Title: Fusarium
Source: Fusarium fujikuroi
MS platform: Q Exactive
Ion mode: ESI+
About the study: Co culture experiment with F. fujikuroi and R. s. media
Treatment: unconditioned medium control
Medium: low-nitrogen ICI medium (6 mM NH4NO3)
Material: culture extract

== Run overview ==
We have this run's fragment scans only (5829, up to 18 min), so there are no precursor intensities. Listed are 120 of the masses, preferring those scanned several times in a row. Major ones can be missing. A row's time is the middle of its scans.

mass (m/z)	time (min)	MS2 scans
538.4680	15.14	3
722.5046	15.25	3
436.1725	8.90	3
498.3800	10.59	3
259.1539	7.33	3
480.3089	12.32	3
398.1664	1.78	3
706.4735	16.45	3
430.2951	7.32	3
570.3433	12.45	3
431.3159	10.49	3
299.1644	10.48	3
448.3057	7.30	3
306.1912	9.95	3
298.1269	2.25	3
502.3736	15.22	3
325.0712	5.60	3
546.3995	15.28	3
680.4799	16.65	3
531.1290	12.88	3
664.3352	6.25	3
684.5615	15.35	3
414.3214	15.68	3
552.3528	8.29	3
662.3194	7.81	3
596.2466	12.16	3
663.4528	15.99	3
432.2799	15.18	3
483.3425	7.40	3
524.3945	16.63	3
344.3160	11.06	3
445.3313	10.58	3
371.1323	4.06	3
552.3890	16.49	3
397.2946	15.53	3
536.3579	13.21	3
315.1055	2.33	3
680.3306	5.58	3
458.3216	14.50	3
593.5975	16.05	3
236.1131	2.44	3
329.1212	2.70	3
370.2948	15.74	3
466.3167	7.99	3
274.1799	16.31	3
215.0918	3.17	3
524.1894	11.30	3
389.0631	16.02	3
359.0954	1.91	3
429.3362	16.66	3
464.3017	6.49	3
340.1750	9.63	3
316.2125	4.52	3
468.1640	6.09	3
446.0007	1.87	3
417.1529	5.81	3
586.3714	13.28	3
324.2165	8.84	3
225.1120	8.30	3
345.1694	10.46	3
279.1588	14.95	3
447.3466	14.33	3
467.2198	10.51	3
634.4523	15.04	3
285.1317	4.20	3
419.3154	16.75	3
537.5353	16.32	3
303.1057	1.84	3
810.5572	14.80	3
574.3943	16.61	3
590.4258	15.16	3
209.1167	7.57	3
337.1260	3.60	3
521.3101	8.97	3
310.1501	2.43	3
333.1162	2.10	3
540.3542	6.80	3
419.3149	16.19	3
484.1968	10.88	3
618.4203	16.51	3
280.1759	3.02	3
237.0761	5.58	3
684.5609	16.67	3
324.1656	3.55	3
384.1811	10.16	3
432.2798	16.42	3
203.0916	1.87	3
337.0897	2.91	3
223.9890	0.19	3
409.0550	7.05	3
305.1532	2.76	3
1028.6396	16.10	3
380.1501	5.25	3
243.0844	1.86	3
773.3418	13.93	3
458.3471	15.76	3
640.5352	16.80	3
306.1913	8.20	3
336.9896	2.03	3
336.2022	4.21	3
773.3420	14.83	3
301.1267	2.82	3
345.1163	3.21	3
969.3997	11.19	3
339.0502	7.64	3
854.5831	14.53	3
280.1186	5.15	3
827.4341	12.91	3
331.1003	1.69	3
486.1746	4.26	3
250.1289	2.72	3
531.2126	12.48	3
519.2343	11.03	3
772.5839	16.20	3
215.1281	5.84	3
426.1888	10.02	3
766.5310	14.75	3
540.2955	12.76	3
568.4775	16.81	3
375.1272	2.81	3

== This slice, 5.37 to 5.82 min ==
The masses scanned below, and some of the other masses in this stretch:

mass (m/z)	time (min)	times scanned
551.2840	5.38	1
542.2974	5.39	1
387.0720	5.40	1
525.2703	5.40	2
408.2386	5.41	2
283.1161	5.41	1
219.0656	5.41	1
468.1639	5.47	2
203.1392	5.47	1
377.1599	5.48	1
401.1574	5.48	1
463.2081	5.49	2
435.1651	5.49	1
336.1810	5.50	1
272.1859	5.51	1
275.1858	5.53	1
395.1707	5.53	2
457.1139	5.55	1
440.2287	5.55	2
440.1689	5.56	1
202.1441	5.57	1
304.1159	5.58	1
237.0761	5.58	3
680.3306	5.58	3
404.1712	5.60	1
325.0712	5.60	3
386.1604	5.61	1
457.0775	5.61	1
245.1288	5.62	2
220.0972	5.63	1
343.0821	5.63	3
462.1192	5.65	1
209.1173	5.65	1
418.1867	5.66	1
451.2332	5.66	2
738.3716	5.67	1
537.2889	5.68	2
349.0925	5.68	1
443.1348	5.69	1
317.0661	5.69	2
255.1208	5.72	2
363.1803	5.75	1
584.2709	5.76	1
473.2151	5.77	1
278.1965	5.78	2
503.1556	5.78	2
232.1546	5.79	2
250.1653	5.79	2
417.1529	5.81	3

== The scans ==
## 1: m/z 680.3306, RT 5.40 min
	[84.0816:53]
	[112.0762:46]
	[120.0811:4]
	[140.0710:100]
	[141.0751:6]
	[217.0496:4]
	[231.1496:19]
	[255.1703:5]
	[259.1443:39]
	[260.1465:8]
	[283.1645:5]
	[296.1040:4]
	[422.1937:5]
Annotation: Fragments with one fitting formula: 140.0710 C7H10NO2+, 112.0762 C6H10NO+, 84.0816 C5H10N+.

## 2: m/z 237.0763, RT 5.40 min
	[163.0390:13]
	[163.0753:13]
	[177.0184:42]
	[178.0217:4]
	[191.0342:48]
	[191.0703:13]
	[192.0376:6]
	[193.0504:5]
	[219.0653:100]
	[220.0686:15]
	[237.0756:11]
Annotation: Tentatively Orthosporin, CC(O)Cc1cc2cc(O)cc(O)c2c(=O)o1 (C12H12O5, [M+H]+). Estimated probability 0.67. Class: Isocoumarins and derivatives.
Chance of each structure for C12H12O5 [M+H]+:
- Orthosporin, CC(O)Cc1cc2cc(O)cc(O)c2c(=O)o1 (0.67)
- other (0.33)
Peaks:
- 163.0390 = C9H7O3+ loss of C3H6O2
- 163.0753 = C10H11O2+ loss of C2H2O3
- 177.0184 = C9H5O4+ loss of C3H8O
- 191.0342 = C10H7O4+ loss of C2H6O
- 191.0703 = C11H11O3+ loss of CH2O2
- 193.0504 = C10H9O4+ loss of C2H4O
- 219.0653 = C12H11O4+ loss of H2O
- 237.0756 = precursor

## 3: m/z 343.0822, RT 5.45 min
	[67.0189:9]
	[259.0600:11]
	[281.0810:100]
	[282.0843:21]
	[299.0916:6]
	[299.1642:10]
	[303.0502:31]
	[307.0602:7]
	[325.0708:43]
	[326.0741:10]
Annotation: Tentative composition C18H15O7+. Estimated probability 0.59.
Peaks:
- 67.0189 = C4H3O+
- 259.0600 = C14H11O5+ loss of C4H4O2
- 281.0810 = C17H13O4+ loss of CH2O3
- 299.0916 = C17H15O5+ loss of CO2
- 303.0502 = C15H11O7+ loss of C3H4
- 307.0602 = C18H11O5+ loss of 2 H2O
- 325.0708 = C18H13O6+ loss of H2O

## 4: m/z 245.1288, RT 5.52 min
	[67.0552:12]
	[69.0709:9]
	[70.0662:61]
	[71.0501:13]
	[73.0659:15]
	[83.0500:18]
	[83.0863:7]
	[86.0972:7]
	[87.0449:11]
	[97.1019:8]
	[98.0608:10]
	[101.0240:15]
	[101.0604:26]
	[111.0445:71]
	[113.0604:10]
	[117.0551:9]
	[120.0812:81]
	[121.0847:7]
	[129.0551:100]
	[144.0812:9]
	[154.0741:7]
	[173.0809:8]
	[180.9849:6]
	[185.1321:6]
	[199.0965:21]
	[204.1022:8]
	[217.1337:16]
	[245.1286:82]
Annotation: The ion is C14H17N2O2+. This scan alone may not settle the call. Estimated probability 0.98.
Peaks:
- 67.0552 = C5H7+
- 69.0709 = C5H9+
- 70.0662 = C4H8N+
- 71.0501 = C4H7O+
- 73.0659 = C4H9O+
- 83.0500 = C5H7O+
- 83.0863 = C6H11+
- 86.0972 = C5H12N+
- 87.0449 = C4H7O2+
- 97.1019 = C7H13+
- 98.0608 = C5H8NO+
- 101.0604 = C5H9O2+
- 111.0445 = C6H7O2+
- 113.0604 = C6H9O2+
- 120.0812 = C8H10N+
- 144.0812 = C10H10N+
- 204.1022 = C12H14NO2+ loss of C2H3N
- 217.1337 = C13H17N2O+ loss of CO
- 245.1286 = precursor

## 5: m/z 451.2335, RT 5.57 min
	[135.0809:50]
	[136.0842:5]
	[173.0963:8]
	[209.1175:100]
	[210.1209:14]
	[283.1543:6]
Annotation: [M+H]+ of C24H34O8, probably CC(C)(c1ccc(OCC(O)CO)cc1)c1ccc(OCC(O)COCC(O)CO)cc1. Estimated probability 0.79. Class: Benzene and substituted derivatives.
Chance of each structure for C24H34O8 [M+H]+:
- CC(C)(c1ccc(OCC(O)CO)cc1)c1ccc(OCC(O)COCC(O)CO)cc1 (0.79)
- other (0.21)
Peaks:
- 135.0809 = C9H11O+
- 173.0963 = C12H13O+
- 209.1175 = C12H17O3+ (piece *C(C)(C)c1ccc(OCC(O)CO)cc1)
- 283.1543 = C15H23O5+ (piece *C(C)(C)c1ccc(OCC(O)COCC(O)CO)cc1)

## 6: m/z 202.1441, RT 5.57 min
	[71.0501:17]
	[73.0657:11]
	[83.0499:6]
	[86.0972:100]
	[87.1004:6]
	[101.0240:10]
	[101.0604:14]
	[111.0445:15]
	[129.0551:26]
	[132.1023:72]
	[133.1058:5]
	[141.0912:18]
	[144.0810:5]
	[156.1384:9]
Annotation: Ion C10H20NO3+, likely [M+H]+ of C10H19NO3; structure open. Estimated probability 0.94. Class: Carboxylic acids and derivatives.
Peaks:
- 71.0501 = C4H7O+
- 73.0657 = C4H9O+
- 83.0499 = C5H7O+
- 86.0972 = C5H12N+
- 101.0240 = C4H5O3+
- 101.0604 = C5H9O2+
- 111.0445 = C6H7O2+
- 129.0551 = C6H9O3+ loss of C4H11N
- 132.1023 = C6H14NO2+ loss of C4H6O
- 141.0912 = C8H13O2+ loss of C2H7NO
- 156.1384 = C9H18NO+ loss of CH2O2

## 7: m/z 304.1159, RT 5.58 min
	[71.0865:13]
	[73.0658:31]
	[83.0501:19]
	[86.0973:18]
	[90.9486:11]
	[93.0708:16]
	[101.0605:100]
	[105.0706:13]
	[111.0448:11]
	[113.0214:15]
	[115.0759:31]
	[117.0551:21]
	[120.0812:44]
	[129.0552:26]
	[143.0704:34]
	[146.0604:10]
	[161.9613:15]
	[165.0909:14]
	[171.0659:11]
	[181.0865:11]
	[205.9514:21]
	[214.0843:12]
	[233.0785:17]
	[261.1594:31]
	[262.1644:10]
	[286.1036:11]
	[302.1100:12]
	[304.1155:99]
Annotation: Tentative composition C14H19NNaO5+. Another ion of the same compound would help confirm this. Estimated probability 0.77.
Peaks:
- 71.0865 = C5H11+
- 73.0658 = C4H9O+
- 83.0501 = C5H7O+
- 86.0973 = C5H12N+
- 93.0708 = C7H9+
- 101.0605 = C5H9O2+
- 105.0706 = C8H9+
- 111.0448 = C6H7O2+
- 113.0214 = C3H6NaO3+
- 115.0759 = C6H11O2+
- 117.0551 = C5H9O3+
- 120.0812 = C8H10N+
- 129.0552 = C6H9O3+
- 143.0704 = C7H11O3+
- 146.0604 = C9H8NO+
- 165.0909 = C10H13O2+
- 171.0659 = C8H11O4+
- 181.0865 = C10H13O3+
- 214.0843 = C11H13NNaO2+ loss of C3H6O3
- 233.0785 = C11H14NaO4+ loss of C3H5NO

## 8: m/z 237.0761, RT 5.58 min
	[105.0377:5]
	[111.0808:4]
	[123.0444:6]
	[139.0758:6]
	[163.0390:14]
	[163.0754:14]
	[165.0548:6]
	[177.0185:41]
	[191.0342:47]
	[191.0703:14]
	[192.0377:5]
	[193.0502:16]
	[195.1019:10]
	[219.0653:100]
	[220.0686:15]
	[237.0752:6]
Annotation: Tentatively Orthosporin, CC(O)Cc1cc2cc(O)cc(O)c2c(=O)o1 (C12H12O5, [M+H]+). Estimated probability 0.65. Class: Isocoumarins and derivatives.
Chance of each structure for C12H12O5 [M+H]+:
- Orthosporin, CC(O)Cc1cc2cc(O)cc(O)c2c(=O)o1 (0.65)
- other (0.35)
Peaks:
- 123.0444 = C7H7O2+
- 139.0758 = C8H11O2+ loss of C4H2O3
- 163.0390 = C9H7O3+ loss of C3H6O2
- 163.0754 = C10H11O2+ loss of C2H2O3
- 165.0548 = C9H9O3+ loss of C3H4O2
- 177.0185 = C9H5O4+ loss of C3H8O
- 191.0342 = C10H7O4+ loss of C2H6O
- 191.0703 = C11H11O3+ loss of CH2O2
- 193.0502 = C10H9O4+ loss of C2H4O
- 219.0653 = C12H11O4+ loss of H2O
- 237.0752 = precursor

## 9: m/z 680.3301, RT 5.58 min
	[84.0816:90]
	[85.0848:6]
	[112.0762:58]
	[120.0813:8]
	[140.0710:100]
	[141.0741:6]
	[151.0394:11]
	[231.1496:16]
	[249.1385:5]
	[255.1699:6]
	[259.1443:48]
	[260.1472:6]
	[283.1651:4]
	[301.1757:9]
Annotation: Fragments with one fitting formula: 140.0710 C7H10NO2+, 120.0813 C8H10N+, 112.0762 C6H10NO+, 84.0816 C5H10N+.

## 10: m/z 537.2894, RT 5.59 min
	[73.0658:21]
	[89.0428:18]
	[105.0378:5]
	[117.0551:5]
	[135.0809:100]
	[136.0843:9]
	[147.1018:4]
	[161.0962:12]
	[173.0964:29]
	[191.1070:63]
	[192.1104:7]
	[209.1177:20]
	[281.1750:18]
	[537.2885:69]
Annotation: Fragments with one fitting formula: 135.0809 C9H11O+, 117.0551 C5H9O3+, 73.0658 C4H9O+.

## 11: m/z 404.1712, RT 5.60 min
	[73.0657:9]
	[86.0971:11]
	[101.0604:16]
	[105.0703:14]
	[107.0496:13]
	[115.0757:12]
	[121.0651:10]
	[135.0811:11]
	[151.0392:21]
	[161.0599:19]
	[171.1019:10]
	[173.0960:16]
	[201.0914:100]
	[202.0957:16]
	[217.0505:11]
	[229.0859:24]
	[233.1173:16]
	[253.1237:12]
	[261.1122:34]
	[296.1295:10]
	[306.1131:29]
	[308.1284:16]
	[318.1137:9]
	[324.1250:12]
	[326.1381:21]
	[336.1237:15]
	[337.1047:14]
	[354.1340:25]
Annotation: Reads as calcium adduct ion (CaC15H30N3O7+). Estimated probability 0.61.

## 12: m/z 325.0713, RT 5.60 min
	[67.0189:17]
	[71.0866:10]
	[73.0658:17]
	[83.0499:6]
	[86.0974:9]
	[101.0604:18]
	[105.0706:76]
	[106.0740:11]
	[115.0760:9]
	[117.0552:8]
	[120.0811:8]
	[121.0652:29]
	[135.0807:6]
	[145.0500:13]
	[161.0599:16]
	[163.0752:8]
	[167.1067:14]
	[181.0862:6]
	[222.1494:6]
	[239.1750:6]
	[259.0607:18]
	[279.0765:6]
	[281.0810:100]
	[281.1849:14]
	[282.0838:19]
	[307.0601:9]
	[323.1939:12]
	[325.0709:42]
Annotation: Tentative composition C18H13O6+. Another ion of the same compound would help confirm this.

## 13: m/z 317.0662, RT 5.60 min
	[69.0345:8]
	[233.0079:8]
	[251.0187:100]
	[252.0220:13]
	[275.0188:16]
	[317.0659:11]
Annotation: Candidate ion formulas, none certain: C16H13O7+ 0.58. If right, neutral C16H12O7, [M+H]+. If C16H13O7+: peaks explained: 275.0188 C13H7O7+, 251.0187 C11H7O7+, 69.0345 C4H5O+.

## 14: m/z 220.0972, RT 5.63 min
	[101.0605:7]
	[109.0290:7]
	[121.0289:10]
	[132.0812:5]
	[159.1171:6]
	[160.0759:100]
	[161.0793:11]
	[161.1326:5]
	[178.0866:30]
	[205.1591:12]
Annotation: The ion is C12H14NO3+. Estimated probability 1.00.
Peaks:
- 101.0605 = C5H9O2+
- 109.0290 = C6H5O2+
- 121.0289 = C7H5O2+ loss of C5H9NO
- 132.0812 = C9H10N+ loss of C3H4O3
- 160.0759 = C10H10NO+ loss of C2H4O2
- 178.0866 = C10H12NO2+ loss of C2H2O

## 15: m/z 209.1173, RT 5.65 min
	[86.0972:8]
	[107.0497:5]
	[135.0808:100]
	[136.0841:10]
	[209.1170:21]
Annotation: The ion is C12H17O3+. Estimated probability 0.99.
Peaks:
- 107.0497 = C7H7O+
- 135.0808 = C9H11O+ loss of C3H6O2
- 209.1170 = precursor

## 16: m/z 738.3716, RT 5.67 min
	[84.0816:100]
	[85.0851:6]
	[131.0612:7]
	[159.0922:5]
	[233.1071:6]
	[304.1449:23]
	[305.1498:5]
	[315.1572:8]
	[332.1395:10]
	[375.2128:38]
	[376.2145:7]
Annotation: Fragments with one fitting formula: 131.0612 C8H7N2+, 84.0816 C5H10N+.

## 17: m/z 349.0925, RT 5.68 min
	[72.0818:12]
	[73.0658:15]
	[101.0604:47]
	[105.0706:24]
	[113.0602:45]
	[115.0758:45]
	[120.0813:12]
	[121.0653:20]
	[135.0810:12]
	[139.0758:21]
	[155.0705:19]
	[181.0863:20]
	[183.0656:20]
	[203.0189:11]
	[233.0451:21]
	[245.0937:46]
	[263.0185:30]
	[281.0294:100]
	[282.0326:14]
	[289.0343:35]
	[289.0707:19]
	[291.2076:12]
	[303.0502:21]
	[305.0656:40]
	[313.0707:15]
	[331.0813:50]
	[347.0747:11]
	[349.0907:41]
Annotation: Ion C17H17O8+; neutral C17H16O8, RDBE 10; structure open.
Peaks:
- 73.0658 = C4H9O+
- 101.0604 = C5H9O2+
- 105.0706 = C8H9+
- 113.0602 = C6H9O2+
- 115.0758 = C6H11O2+
- 121.0653 = C8H9O+
- 135.0810 = C9H11O+
- 139.0758 = C8H11O2+
- 155.0705 = C8H11O3+
- 181.0863 = C10H13O3+
- 183.0656 = C9H11O4+
- 203.0189 = C7H7O7+
- 233.0451 = C12H9O5+
- 263.0185 = C12H7O7+ loss of C5H10O
- 281.0294 = C12H9O8+ loss of C5H8
- 289.0343 = C14H9O7+ loss of C3H8O
- 289.0707 = C15H13O6+ loss of C2H4O2
- 303.0502 = C15H11O7+ loss of C2H6O
- 305.0656 = C15H13O7+ loss of C2H4O
- 313.0707 = C17H13O6+ loss of 2 H2O
- 331.0813 = C17H15O7+ loss of H2O
- 349.0907 = precursor

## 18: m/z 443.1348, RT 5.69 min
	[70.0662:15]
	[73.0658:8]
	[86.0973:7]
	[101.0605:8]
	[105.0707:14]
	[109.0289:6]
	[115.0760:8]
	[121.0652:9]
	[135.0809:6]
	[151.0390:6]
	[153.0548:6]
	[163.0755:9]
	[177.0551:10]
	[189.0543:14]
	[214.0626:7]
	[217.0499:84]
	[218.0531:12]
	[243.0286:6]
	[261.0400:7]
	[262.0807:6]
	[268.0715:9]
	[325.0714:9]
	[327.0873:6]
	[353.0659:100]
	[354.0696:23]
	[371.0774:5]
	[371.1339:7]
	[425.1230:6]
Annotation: Fragments with one fitting formula: 135.0809 C9H11O+, 121.0652 C8H9O+, 115.0760 C6H11O2+, 109.0289 C6H5O2+, 105.0707 C8H9+, 101.0605 C5H9O2+, 86.0973 C5H12N+, 73.0658 C4H9O+.

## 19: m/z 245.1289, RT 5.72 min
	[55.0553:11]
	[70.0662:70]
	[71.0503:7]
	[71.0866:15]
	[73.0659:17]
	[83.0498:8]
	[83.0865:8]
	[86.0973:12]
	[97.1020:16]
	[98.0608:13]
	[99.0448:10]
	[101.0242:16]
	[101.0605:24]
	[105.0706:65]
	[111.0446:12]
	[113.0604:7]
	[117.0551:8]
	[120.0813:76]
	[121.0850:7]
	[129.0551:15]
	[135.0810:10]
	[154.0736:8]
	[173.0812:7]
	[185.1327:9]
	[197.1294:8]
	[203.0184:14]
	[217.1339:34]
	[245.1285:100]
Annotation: [M+H]+ of C14H16N2O2; probably cyclo(L-Phe-D-Pro), O=C1NC(Cc2ccccc2)C(=O)N2CCCC12 or a near isomer. Estimated probability 0.77.
Peaks:
- 55.0553 = C4H7+
- 70.0662 = C4H8N+
- 71.0503 = C4H7O+
- 71.0866 = C5H11+
- 73.0659 = C4H9O+
- 83.0498 = C5H7O+
- 83.0865 = C6H11+
- 86.0973 = C5H12N+
- 97.1020 = C7H13+
- 98.0608 = C5H8NO+
- 99.0448 = C5H7O2+
- 101.0605 = C5H9O2+
- 105.0706 = C8H9+
- 111.0446 = C6H7O2+
- 113.0604 = C6H9O2+
- 120.0813 = C8H10N+
- 135.0810 = C9H11O+
- 217.1339 = C13H17N2O+ loss of CO
- 245.1285 = precursor

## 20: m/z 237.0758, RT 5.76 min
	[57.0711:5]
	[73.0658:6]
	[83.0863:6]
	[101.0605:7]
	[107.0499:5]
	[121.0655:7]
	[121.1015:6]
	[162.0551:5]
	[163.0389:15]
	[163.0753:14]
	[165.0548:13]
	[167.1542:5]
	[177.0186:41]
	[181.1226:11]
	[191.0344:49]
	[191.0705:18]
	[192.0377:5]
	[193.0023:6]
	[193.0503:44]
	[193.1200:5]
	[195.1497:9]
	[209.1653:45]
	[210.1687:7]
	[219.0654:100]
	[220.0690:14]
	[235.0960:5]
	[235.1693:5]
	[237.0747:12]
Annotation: Ion C12H13O5+, likely [M+H]+ of C12H12O5; structure open. Estimated probability 0.98.
Chance of each structure for C12H12O5 [M+H]+:
- Orthosporin, CC(O)Cc1cc2cc(O)cc(O)c2c(=O)o1 (0.26)
- other (0.74)
Peaks:
- 73.0658 = C4H9O+
- 101.0605 = C5H9O2+
- 107.0499 = C7H7O+
- 121.0655 = C8H9O+
- 121.1015 = C9H13+
- 163.0389 = C9H7O3+ loss of C3H6O2
- 163.0753 = C10H11O2+ loss of C2H2O3
- 165.0548 = C9H9O3+ loss of C3H4O2
- 177.0186 = C9H5O4+ loss of C3H8O
- 191.0344 = C10H7O4+ loss of C2H6O
- 191.0705 = C11H11O3+ loss of CH2O2
- 193.0503 = C10H9O4+ loss of C2H4O
- 219.0654 = C12H11O4+ loss of H2O
- 237.0747 = precursor

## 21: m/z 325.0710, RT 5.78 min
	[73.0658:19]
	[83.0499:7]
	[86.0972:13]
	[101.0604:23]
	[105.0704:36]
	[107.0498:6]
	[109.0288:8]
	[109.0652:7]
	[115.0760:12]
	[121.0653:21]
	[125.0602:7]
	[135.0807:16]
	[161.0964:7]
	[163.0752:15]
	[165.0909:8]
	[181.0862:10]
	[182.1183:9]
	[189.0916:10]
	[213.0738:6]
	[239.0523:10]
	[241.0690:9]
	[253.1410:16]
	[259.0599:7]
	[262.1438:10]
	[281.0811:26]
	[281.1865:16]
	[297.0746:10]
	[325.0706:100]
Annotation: Mass differences fit CO2 to 281.0811. Fragments with one fitting formula: 125.0602 C7H9O2+, 121.0653 C8H9O+, 115.0760 C6H11O2+, 109.0652 C7H9O+, 109.0288 C6H5O2+, 107.0498 C7H7O+, 105.0704 C8H9+, 101.0604 C5H9O2+, 86.0972 C5H12N+, 83.0499 C5H7O+, 73.0658 C4H9O+.

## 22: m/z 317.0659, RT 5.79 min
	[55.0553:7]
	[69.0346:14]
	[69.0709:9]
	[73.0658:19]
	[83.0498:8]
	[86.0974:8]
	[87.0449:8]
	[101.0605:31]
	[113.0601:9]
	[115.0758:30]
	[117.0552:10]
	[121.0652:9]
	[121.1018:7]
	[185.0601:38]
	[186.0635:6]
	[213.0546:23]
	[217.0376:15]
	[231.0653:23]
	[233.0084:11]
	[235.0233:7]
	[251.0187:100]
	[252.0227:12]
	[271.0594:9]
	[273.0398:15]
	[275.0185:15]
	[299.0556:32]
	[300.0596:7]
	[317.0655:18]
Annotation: Tentative composition C16H13O7+. Estimated probability 0.65.
Peaks:
- 55.0553 = C4H7+
- 69.0346 = C4H5O+
- 83.0498 = C5H7O+
- 87.0449 = C4H7O2+
- 121.0652 = C8H9O+
- 185.0601 = C12H9O2+
- 213.0546 = C13H9O3+
- 231.0653 = C13H11O4+ loss of C3H2O3
- 235.0233 = C11H7O6+ loss of C5H6O
- 251.0187 = C11H7O7+ loss of C5H6
- 273.0398 = C14H9O6+ loss of C2H4O
- 275.0185 = C13H7O7+ loss of C3H6
- 299.0556 = C16H11O6+ loss of H2O
- 317.0655 = precursor

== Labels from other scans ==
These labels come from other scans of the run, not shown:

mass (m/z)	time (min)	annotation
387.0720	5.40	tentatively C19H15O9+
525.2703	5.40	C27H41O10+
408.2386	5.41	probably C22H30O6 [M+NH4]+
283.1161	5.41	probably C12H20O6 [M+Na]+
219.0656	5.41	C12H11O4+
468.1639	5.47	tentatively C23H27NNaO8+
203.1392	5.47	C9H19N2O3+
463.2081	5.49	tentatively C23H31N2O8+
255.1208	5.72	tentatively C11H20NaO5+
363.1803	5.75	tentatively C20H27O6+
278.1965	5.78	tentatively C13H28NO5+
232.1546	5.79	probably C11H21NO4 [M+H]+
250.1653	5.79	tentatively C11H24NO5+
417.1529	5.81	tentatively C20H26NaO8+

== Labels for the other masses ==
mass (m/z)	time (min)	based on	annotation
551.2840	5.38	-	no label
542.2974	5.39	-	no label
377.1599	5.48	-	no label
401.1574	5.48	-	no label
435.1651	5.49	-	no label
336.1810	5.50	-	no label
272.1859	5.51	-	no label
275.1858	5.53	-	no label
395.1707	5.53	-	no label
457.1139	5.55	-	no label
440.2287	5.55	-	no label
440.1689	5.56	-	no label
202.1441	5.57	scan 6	probably C10H19NO3 [M+H]+
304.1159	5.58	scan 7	tentatively C14H19NNaO5+
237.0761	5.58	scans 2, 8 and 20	tentatively Orthosporin, C12H12O5 [M+H]+
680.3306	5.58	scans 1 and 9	no label
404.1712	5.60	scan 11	probably a calcium adduct ion
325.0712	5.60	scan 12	tentatively C18H13O6+
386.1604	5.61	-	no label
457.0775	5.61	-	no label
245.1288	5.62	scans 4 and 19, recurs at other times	likely cyclo(L-Phe-D-Pro) or an isomer, C14H16N2O2 [M+H]+ (perhaps background, or a peak's tail)
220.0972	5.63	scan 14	C12H14NO3+
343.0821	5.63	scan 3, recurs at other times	tentatively C18H15O7+ (perhaps background, or a peak's tail)
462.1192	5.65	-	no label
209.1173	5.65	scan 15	C12H17O3+
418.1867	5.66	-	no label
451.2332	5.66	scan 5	likely CC(C)(c1ccc(OCC(O)CO)cc1)c1ccc(OCC(O)COCC(O)CO)cc1, C24H34O8 [M+H]+, usually a lab contaminant
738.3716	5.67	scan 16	no label
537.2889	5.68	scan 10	no label
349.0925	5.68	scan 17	C17H17O8+
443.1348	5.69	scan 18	no label
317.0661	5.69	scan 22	tentatively C16H13O7+
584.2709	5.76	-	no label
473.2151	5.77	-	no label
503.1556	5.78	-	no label